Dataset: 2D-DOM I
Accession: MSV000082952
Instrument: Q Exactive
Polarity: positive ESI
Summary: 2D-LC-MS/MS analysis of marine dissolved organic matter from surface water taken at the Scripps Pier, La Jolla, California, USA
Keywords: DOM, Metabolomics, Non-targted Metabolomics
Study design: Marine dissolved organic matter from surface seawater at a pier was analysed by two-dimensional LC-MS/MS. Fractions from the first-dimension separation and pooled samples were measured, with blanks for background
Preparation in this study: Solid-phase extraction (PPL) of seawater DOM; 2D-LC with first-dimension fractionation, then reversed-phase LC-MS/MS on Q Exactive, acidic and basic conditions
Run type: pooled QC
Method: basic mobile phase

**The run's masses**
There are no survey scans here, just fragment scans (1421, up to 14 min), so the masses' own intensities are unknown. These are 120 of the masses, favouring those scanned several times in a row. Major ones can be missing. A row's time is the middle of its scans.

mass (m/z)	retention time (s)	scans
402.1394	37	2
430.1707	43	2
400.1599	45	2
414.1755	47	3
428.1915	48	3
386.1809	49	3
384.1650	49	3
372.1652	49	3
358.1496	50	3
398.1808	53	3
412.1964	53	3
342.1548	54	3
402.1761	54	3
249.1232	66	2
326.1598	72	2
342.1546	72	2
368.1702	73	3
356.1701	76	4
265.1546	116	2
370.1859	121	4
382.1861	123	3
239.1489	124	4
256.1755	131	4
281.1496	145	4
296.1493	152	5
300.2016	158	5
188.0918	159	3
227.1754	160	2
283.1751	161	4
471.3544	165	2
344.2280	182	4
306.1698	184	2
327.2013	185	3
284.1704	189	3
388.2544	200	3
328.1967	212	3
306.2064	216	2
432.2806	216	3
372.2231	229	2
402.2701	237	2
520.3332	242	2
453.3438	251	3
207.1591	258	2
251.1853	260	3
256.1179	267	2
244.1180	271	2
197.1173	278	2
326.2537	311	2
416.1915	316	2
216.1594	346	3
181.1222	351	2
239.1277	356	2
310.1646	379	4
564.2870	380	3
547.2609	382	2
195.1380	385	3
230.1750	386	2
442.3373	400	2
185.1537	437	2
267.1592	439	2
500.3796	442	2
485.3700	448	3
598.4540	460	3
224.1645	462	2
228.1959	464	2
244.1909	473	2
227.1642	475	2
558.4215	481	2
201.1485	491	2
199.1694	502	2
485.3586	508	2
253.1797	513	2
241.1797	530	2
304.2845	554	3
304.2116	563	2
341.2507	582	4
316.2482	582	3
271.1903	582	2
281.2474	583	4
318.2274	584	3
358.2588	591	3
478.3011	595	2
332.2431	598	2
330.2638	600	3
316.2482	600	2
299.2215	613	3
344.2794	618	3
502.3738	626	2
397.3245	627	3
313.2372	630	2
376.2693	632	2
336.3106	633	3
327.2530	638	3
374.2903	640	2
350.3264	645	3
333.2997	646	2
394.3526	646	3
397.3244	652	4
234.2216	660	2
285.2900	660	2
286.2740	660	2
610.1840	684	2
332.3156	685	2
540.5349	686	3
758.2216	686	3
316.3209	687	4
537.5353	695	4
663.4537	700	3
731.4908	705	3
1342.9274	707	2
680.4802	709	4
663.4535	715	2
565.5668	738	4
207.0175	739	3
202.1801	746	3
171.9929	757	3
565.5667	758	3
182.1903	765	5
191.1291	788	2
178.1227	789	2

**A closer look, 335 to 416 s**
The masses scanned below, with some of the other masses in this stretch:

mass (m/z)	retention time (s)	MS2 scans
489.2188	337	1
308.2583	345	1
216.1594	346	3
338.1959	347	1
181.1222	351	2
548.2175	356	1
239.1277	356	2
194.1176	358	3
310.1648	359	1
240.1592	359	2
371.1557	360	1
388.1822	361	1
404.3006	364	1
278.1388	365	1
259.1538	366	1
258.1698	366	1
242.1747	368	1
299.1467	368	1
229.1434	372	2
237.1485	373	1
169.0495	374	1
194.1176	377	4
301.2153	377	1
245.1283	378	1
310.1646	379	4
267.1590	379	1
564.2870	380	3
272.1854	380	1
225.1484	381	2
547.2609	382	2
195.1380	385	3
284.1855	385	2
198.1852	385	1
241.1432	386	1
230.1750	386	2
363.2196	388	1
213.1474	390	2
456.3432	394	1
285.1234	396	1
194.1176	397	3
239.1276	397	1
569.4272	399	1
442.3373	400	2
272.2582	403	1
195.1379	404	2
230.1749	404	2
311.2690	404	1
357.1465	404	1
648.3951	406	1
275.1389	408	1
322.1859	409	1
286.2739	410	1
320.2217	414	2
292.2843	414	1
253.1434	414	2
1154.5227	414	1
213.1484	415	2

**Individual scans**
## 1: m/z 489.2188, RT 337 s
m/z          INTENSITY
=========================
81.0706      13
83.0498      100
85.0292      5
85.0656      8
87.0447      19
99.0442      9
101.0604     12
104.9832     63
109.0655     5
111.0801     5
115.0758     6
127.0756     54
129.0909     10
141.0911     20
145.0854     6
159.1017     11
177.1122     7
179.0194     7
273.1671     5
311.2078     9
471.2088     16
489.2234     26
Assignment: Losses from the precursor: H2O to 471.2088. Tentative formulas, best first: C20H41O9S2+, score 0.72. Top candidate: [M+H]+ of C20H40O9S2. Under C20H41O9S2+: assigned ions: 471.2088 C20H39O8S2+, 311.2078 C14H31O7+, 273.1671 C18H25S+, 177.1122 C8H17O4+, 159.1017 C8H15O3+, 145.0854 C7H13O3+, 141.0911 C8H13O2+, 129.0909 C7H13O2+, 127.0756 C7H11O2+, 115.0758 C6H11O2+, 111.0801 C7H11O+, 109.0655 C7H9O+, 104.9832 C3H5S2+, 101.0604 C5H9O2+, 99.0442 C5H7O2+, 87.0447 C4H7O2+, 85.0656 C5H9O+, 85.0292 C4H5O2+, 83.0498 C5H7O+, 81.0706 C6H9+.

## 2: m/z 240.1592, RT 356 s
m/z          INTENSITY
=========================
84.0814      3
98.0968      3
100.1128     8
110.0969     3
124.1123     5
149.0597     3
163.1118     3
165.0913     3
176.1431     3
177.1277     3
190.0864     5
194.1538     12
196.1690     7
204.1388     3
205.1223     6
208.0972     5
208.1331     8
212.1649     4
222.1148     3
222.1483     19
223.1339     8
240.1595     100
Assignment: The ion is C13H22NO3+.
Assigned peaks: 84.0814 C5H10N+; 98.0968 C6H12N+; 100.1128 C6H14N+; 110.0969 C7H12N+; 124.1123 C8H14N+; 163.1118 C11H15O+ (C2H7NO2 lost); 165.0913 C10H13O2+ (C3H9NO lost); 176.1431 C12H18N+ (CH2O2 + H2O lost); 177.1277 C12H17O+ (CH5NO2 lost); 194.1538 C12H20NO+ (CH2O2 lost); 204.1388 C13H18NO+ (2 H2O lost); 205.1223 C13H17O2+ (H2O + NH3 lost); 208.1331 C12H18NO2+ (CH4O lost); 212.1649 C12H22NO2+ (CO lost); 223.1339 C13H19O3+ (NH3 lost); 240.1595 C13H22NO3+ precursor

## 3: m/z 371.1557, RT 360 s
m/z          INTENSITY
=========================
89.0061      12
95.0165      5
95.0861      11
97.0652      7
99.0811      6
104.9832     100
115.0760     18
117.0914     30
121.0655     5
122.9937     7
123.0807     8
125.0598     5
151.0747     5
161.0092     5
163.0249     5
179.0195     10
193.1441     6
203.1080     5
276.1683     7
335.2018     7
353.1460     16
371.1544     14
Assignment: Tentative composition C15H31O6S2+.
Assigned peaks: 89.0061 C3H5OS+; 95.0165 C2H7O2S+; 95.0861 C7H11+; 97.0652 C6H9O+; 99.0811 C6H11O+; 104.9832 C3H5S2+; 115.0760 C6H11O2+; 117.0914 C6H13O2+; 121.0655 C8H9O+; 123.0807 C8H11O+; 125.0598 C7H9O2+; 179.0195 C6H11O2S2+; 193.1441 C9H21O4+; 203.1080 C13H15O2+; 353.1460 C15H29O5S2+ (H2O lost); 371.1544 C15H31O6S2+ precursor

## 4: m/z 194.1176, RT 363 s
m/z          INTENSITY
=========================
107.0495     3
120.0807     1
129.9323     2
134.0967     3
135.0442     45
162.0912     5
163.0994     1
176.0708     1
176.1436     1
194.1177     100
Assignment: Ion C11H16NO2+, likely [M+H]+ of C11H15NO2; structure open.
Assigned peaks: 107.0495 C7H7O+ (C4H9NO lost); 134.0967 C9H12N+ (C2H4O2 lost); 135.0442 C8H7O2+ (C3H9N lost); 162.0912 C10H12NO+ (CH4O lost); 194.1177 C11H16NO2+ precursor

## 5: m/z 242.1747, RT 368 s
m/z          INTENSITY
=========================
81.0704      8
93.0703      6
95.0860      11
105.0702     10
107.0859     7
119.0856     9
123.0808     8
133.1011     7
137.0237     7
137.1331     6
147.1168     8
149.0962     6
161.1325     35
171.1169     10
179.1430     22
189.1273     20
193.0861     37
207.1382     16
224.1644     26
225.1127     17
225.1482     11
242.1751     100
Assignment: The ion is C13H24NO3+.
Assigned peaks: 81.0704 C6H9+; 93.0703 C7H9+; 95.0860 C7H11+; 105.0702 C8H9+; 107.0859 C8H11+; 119.0856 C9H11+; 123.0808 C8H11O+; 133.1011 C10H13+; 137.1331 C10H17+; 147.1168 C11H15+; 149.0962 C10H13O+; 161.1325 C12H17+; 171.1169 C13H15+; 179.1430 C12H19O+ (CH5NO2 lost); 189.1273 C13H17O+ (2 H2O + NH3 lost); 207.1382 C13H19O2+ (H2O + NH3 lost); 224.1644 C13H22NO2+ (H2O lost); 225.1482 C13H21O3+ (NH3 lost); 242.1751 C13H24NO3+ precursor

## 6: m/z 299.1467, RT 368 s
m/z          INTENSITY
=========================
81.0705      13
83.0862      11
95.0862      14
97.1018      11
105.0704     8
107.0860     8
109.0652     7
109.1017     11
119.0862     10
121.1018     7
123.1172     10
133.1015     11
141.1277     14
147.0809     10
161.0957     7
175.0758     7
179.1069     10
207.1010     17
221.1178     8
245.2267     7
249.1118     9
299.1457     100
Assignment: Ion C13H24NaO6+, likely [M+Na]+ of C13H24O6; structure open. Another ion of the same compound would help confirm this.
Assigned peaks: 81.0705 C6H9+; 83.0862 C6H11+; 95.0862 C7H11+; 97.1018 C7H13+; 105.0704 C8H9+; 107.0860 C8H11+; 109.0652 C7H9O+; 109.1017 C8H13+; 119.0862 C9H11+; 121.1018 C9H13+; 123.1172 C9H15+; 133.1015 C10H13+; 141.1277 C9H17O+; 147.0809 C10H11O+; 161.0957 C11H13O+; 175.0758 C11H11O2+; 179.1069 C11H15O2+; 221.1178 C13H17O3+; 299.1457 C13H24NaO6+ precursor

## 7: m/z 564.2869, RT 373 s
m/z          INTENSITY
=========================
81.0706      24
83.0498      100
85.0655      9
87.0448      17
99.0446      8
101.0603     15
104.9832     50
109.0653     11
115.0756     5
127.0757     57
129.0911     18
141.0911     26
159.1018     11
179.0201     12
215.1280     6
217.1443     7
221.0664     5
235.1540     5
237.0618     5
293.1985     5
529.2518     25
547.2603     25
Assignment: Losses from the precursor: H2O + NH3 to 529.2518. Fragments with one fitting formula: 159.1018 C8H15O3+, 141.0911 C8H13O2+, 129.0911 C7H13O2+, 127.0757 C7H11O2+, 109.0653 C7H9O+, 101.0603 C5H9O2+, 99.0446 C5H7O2+, 87.0448 C4H7O2+, 85.0655 C5H9O+, 83.0498 C5H7O+, 81.0706 C6H9+.

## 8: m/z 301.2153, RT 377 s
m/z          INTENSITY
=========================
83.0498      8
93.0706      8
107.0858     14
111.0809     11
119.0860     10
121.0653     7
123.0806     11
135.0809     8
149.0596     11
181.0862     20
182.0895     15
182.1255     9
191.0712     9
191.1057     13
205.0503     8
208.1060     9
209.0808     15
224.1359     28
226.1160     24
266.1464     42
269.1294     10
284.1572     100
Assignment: Fragments with one fitting formula: 135.0809 C9H11O+, 123.0806 C8H11O+, 121.0653 C8H9O+, 119.0860 C9H11+, 111.0809 C7H11O+, 107.0858 C8H11+, 93.0706 C7H9+, 83.0498 C5H7O+.

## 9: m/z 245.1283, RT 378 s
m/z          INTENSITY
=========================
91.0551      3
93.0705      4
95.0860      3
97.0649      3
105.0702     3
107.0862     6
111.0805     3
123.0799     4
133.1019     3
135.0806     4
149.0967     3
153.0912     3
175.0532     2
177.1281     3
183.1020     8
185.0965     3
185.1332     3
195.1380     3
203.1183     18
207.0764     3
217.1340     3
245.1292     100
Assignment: Tentative composition C14H17N2O2+.
Assigned peaks: 91.0551 C7H7+; 93.0705 C7H9+; 95.0860 C7H11+; 97.0649 C6H9O+; 105.0702 C8H9+; 107.0862 C8H11+; 111.0805 C7H11O+; 123.0799 C8H11O+; 133.1019 C10H13+; 135.0806 C9H11O+; 149.0967 C10H13O+ (C4H4N2O lost); 153.0912 C9H13O2+ (C5H4N2 lost); 177.1281 C12H17O+ (C2N2O lost); 185.0965 C13H13O+ (CH4N2O lost); 203.1183 C12H15N2O+ (C2H2O lost); 217.1340 C13H17N2O+ (CO lost); 245.1292 C14H17N2O2+ precursor

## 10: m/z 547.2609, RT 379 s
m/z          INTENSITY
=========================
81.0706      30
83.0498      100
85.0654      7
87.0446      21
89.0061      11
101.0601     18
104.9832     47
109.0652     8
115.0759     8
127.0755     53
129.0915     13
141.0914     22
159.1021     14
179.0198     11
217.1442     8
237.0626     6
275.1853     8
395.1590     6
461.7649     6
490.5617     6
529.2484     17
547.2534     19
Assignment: Tentative formulas, best first: C23H47O10S2+, score 0.73. Top candidate: [M+H]+ of C23H46O10S2. Under C23H47O10S2+: fragment formulas: 275.1853 C14H27O5+, 237.0626 C9H17O3S2+, 217.1442 C11H21O4+, 159.1021 C8H15O3+, 141.0914 C8H13O2+, 129.0915 C7H13O2+, 127.0755 C7H11O2+, 115.0759 C6H11O2+, 109.0652 C7H9O+, 104.9832 C3H5S2+, 101.0601 C5H9O2+, 89.0061 C3H5OS+, 87.0446 C4H7O2+, 85.0654 C5H9O+, 83.0498 C5H7O+, 81.0706 C6H9+.

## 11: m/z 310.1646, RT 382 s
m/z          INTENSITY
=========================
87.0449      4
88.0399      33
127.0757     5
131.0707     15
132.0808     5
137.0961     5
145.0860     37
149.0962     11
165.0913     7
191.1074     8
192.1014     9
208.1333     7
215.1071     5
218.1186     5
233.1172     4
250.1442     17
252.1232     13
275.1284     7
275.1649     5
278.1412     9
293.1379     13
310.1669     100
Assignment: Tentative composition C16H24NO5+.
Assigned peaks: 87.0449 C4H7O2+; 88.0399 C3H6NO2+; 127.0757 C7H11O2+; 131.0707 C6H11O3+; 132.0808 C9H10N+; 137.0961 C9H13O+; 145.0860 C7H13O3+; 149.0962 C10H13O+; 165.0913 C10H13O2+; 191.1074 C12H15O2+; 208.1333 C12H18NO2+; 215.1071 C14H15O2+; 218.1186 C13H16NO2+ (C3H8O3 lost); 233.1172 C14H17O3+ (C2H7NO2 lost); 250.1442 C14H20NO3+ (C2H4O2 lost); 252.1232 C13H18NO4+ (C3H6O lost); 275.1284 C16H19O4+ (H2O + NH3 lost); 310.1669 C16H24NO5+ precursor

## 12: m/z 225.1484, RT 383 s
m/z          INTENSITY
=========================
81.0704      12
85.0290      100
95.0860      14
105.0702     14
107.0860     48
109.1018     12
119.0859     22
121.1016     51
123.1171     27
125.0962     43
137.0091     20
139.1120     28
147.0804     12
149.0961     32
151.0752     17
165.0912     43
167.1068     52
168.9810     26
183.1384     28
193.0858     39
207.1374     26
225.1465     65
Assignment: Losses from the precursor: H2O to 207.1374, C2H2O to 183.1384. Tentative formulas, best first: C13H21O3+, score 0.87. Under C13H21O3+: assigned ions: 183.1384 C11H19O2+, 167.1068 C10H15O2+, 165.0912 C10H13O2+, 151.0752 C9H11O2+, 149.0961 C10H13O+, 147.0804 C10H11O+, 139.1120 C9H15O+, 125.0962 C8H13O+, 123.1171 C9H15+, 121.1016 C9H13+, 119.0859 C9H11+, 109.1018 C8H13+, 107.0860 C8H11+, 105.0702 C8H9+, 95.0860 C7H11+, 85.0290 C4H5O2+, 81.0704 C6H9+. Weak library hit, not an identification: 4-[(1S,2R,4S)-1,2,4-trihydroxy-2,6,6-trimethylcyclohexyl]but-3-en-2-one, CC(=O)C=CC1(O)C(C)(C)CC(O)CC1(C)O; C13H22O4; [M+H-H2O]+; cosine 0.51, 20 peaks. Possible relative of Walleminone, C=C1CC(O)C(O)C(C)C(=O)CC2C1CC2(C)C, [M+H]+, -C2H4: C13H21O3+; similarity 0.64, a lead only.

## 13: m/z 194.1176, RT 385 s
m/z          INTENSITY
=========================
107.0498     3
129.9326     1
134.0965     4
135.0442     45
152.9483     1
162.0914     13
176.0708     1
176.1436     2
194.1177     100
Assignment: Ion C11H16NO2+, likely [M+H]+ of C11H15NO2; structure open.
Assigned peaks: 107.0498 C7H7O+ (C4H9NO lost); 134.0965 C9H12N+ (C2H4O2 lost); 135.0442 C8H7O2+ (C3H9N lost); 162.0914 C10H12NO+ (CH4O lost); 194.1177 C11H16NO2+ precursor

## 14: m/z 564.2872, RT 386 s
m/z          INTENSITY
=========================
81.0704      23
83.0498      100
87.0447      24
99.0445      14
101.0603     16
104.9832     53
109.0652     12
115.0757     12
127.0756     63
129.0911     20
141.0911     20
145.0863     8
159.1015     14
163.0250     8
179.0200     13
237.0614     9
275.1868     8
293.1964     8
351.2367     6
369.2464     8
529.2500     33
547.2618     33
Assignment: Losses from the precursor: NH3 to 547.2618. Fragments with one fitting formula: 145.0863 C7H13O3+, 141.0911 C8H13O2+, 129.0911 C7H13O2+, 127.0756 C7H11O2+, 115.0757 C6H11O2+, 109.0652 C7H9O+, 101.0603 C5H9O2+, 99.0445 C5H7O2+, 87.0447 C4H7O2+, 83.0498 C5H7O+, 81.0704 C6H9+.

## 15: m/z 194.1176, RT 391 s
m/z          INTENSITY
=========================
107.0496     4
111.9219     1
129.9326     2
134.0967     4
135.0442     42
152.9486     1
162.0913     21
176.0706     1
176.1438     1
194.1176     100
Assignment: Ion C11H16NO2+, likely [M+H]+ of C11H15NO2; structure open.
Assigned peaks: 107.0496 C7H7O+ (C4H9NO lost); 134.0967 C9H12N+ (C2H4O2 lost); 135.0442 C8H7O2+ (C3H9N lost); 162.0913 C10H12NO+ (CH4O lost); 194.1176 C11H16NO2+ precursor

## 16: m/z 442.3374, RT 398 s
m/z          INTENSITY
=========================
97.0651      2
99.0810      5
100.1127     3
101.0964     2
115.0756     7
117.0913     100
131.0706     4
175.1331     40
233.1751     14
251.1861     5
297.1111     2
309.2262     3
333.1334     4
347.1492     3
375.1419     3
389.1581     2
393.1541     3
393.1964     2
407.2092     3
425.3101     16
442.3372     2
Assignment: Likely PPG (7), CC(O)COC(C)COC(C)COC(C)COC(C)COC(C)COC(C)CO (C21H44O8, [M+NH4]+).
Ranked candidates for C21H44O8 [M+NH4]+: PPG (7), CC(O)COC(C)COC(C)COC(C)COC(C)COC(C)COC(C)CO 0.74; CC(O)COCC(C)OCC(C)OCC(C)OCC(C)OCC(C)OCC(C)O 0.04; not listed 0.22
Assigned peaks: 99.0810 C6H11O+; 115.0756 C6H11O2+; 117.0913 C6H13O2+; 175.1331 C9H19O3+; 233.1751 C12H25O4+; 251.1861 C12H27O5+; 442.3372 C21H48NO8+ precursor

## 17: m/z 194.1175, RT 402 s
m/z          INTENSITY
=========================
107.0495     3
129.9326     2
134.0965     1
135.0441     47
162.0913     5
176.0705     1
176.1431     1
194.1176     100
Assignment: Ion C11H16NO2+, likely [M+H]+ of C11H15NO2; structure open.
Assigned peaks: 107.0495 C7H7O+ (C4H9NO lost); 135.0441 C8H7O2+ (C3H9N lost); 162.0913 C10H12NO+ (CH4O lost); 194.1176 C11H16NO2+ precursor

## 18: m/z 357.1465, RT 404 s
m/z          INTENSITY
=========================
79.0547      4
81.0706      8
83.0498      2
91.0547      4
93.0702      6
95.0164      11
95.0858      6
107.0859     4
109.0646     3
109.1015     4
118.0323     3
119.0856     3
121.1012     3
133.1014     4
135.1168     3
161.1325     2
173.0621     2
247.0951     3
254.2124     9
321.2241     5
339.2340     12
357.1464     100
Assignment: Fragments with one fitting formula: 161.1325 C12H17+, 135.1168 C10H15+, 133.1014 C10H13+, 121.1012 C9H13+, 119.0856 C9H11+, 109.1015 C8H13+, 107.0859 C8H11+, 95.0858 C7H11+, 93.0702 C7H9+, 91.0547 C7H7+, 83.0498 C5H7O+, 81.0706 C6H9+, 79.0547 C6H7+. Commonly read as 91.0547 (benzyl or tropylium), though other structures fit.

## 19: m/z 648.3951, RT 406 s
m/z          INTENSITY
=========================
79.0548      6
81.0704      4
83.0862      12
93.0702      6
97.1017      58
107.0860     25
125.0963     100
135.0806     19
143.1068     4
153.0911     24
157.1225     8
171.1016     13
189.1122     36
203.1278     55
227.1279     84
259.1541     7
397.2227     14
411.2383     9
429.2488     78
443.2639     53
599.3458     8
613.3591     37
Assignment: Ion C32H58NO12+, likely [M+NH4]+ of C32H54O12; structure open.
Assigned peaks: 79.0548 C6H7+; 81.0704 C6H9+; 83.0862 C6H11+; 93.0702 C7H9+; 97.1017 C7H13+; 107.0860 C8H11+; 125.0963 C8H13O+; 135.0806 C9H11O+; 153.0911 C9H13O2+; 157.1225 C9H17O2+; 171.1016 C9H15O3+; 189.1122 C9H17O4+; 203.1278 C10H19O4+; 227.1279 C12H19O4+; 259.1541 C13H23O5+; 397.2227 C21H33O7+; 411.2383 C22H35O7+; 429.2488 C22H37O8+; 443.2639 C23H39O8+; 599.3458 C31H51O11+; 613.3591 C32H53O11+ (H2O + NH3 lost)

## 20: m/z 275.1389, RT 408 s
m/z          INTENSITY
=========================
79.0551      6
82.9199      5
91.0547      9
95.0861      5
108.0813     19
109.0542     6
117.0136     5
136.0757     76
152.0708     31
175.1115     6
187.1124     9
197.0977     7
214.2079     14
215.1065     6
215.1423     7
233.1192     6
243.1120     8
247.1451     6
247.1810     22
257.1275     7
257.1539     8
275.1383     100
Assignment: Tentative composition C15H19N2O3+.
Assigned peaks: 79.0551 C6H7+; 91.0547 C7H7+; 95.0861 C7H11+; 108.0813 C7H10N+; 136.0757 C8H10NO+; 152.0708 C8H10NO2+; 175.1115 C12H15O+; 187.1124 C13H15O+ (C2H4N2O2 lost); 197.0977 C14H13O+ (CH6N2O2 lost); 215.1065 C14H15O2+ (CH4N2O lost); 247.1451 C14H19N2O2+ (CO lost); 275.1383 C15H19N2O3+ precursor

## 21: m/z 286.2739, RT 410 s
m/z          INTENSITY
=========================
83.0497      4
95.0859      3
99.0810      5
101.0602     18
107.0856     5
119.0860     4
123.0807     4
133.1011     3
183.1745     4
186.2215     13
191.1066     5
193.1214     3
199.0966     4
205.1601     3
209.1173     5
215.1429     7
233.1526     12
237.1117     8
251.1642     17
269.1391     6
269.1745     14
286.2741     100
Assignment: Tentative composition C17H36NO2+.

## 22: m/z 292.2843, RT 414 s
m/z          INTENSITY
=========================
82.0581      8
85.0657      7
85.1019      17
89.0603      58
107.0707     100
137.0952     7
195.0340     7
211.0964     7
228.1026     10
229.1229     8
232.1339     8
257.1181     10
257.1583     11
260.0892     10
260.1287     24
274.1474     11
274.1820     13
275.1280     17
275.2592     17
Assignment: Losses from the precursor: NH3 to 275.2592. Fragments with one fitting formula: 107.0707 C4H11O3+, 89.0603 C4H9O2+, 85.1019 C6H13+. Commonly read as 89.0603 (polyethylene glycol unit), though other structures fit.

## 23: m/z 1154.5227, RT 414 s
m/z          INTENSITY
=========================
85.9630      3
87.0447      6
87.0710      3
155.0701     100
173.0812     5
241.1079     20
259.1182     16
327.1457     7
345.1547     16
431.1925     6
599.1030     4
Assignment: Ion C52H84NO27+, likely [M+NH4]+ of C52H80O27; structure open.
Ranked candidates for C52H80O27 [M+NH4]+: CC(O)CC(=O)OC(C)CC(=O)OC(C)CC(=O)OC(C)CC(=O)OC(C)CC(=O)OC(C)CC(=O)OC(C)CC(=O)OC(C)CC(=O)OC(C)CC(=O)OC(C)CC(=O)OC(C)CC(=O)OC(C)CC(=O)OC(C)CC(=O)O (in silico) 0.19; not listed 0.81
Assigned peaks: 87.0447 C4H7O2+; 155.0701 C8H11O3+; 173.0812 C8H13O4+; 241.1079 C12H17O5+; 259.1182 C12H19O6+; 327.1457 C16H23O7+; 345.1547 C16H25O8+; 431.1925 C20H31O10+

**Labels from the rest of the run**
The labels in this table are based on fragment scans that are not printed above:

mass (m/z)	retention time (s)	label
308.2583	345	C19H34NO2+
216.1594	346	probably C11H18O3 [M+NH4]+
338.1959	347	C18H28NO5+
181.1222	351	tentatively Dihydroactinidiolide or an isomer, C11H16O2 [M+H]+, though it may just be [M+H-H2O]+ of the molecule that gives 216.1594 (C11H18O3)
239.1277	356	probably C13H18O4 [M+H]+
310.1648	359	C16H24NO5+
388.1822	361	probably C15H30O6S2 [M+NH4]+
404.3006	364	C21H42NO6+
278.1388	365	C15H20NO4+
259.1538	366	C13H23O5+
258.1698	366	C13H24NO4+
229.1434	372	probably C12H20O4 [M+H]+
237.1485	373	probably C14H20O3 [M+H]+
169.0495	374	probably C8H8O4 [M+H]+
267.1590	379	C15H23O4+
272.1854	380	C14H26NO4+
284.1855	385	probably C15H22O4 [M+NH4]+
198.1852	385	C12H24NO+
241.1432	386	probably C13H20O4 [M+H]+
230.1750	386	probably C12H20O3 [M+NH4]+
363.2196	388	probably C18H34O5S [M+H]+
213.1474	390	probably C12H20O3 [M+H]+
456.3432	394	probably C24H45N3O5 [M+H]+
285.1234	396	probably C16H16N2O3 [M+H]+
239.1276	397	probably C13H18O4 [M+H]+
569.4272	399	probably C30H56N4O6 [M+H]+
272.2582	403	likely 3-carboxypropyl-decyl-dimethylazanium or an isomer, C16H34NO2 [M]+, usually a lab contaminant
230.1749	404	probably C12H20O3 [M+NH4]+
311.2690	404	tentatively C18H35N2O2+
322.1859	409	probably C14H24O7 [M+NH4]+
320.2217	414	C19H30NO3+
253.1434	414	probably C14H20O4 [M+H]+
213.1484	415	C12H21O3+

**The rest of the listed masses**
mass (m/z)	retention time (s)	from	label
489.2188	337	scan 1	unknown
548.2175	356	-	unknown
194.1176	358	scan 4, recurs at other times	probably C11H15NO2 [M+H]+ (perhaps background, or a peak's tail)
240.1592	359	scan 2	C13H22NO3+
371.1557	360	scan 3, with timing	probably [M+H]+ of the molecule that gives 388.1822 (C15H30O6S2)
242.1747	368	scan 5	C13H24NO3+
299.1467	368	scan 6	probably C13H24O6 [M+Na]+
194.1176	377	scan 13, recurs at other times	probably C11H15NO2 [M+H]+ (perhaps background, or a peak's tail)
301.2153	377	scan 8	unknown
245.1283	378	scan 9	tentatively C14H17N2O2+
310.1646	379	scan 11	tentatively C16H24NO5+
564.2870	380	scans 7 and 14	unknown
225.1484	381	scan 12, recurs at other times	unknown (perhaps background, or a peak's tail)
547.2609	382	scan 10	unknown
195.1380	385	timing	probably [M+H-H2O]+ of the molecule that gives 230.1750 (C12H20O3)
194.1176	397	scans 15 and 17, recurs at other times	probably C11H15NO2 [M+H]+ (perhaps background, or a peak's tail)
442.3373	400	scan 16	likely PPG (7), C21H44O8 [M+NH4]+, usually a lab contaminant
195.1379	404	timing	probably [M+H-H2O]+ of the molecule that gives 230.1749 (C12H20O3)
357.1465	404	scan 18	unknown
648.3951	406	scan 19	probably C32H54O12 [M+NH4]+
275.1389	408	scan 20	tentatively C15H19N2O3+
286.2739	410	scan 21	tentatively C17H36NO2+
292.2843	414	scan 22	unknown
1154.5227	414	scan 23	probably C52H80O27 [M+NH4]+

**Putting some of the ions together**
- At 361 s, 2 masses probably come from one molecule, C15H30O6S2: 388.1822 [M+NH4]+ and 371.1557 [M+H]+.
- At 386 s, 2 masses probably come from one molecule, C12H20O3: 230.1750 [M+NH4]+ and 195.1380 [M+H-H2O]+.
- At 404 s, 2 masses probably come from one molecule, C12H20O3: 230.1749 [M+NH4]+ and 195.1379 [M+H-H2O]+.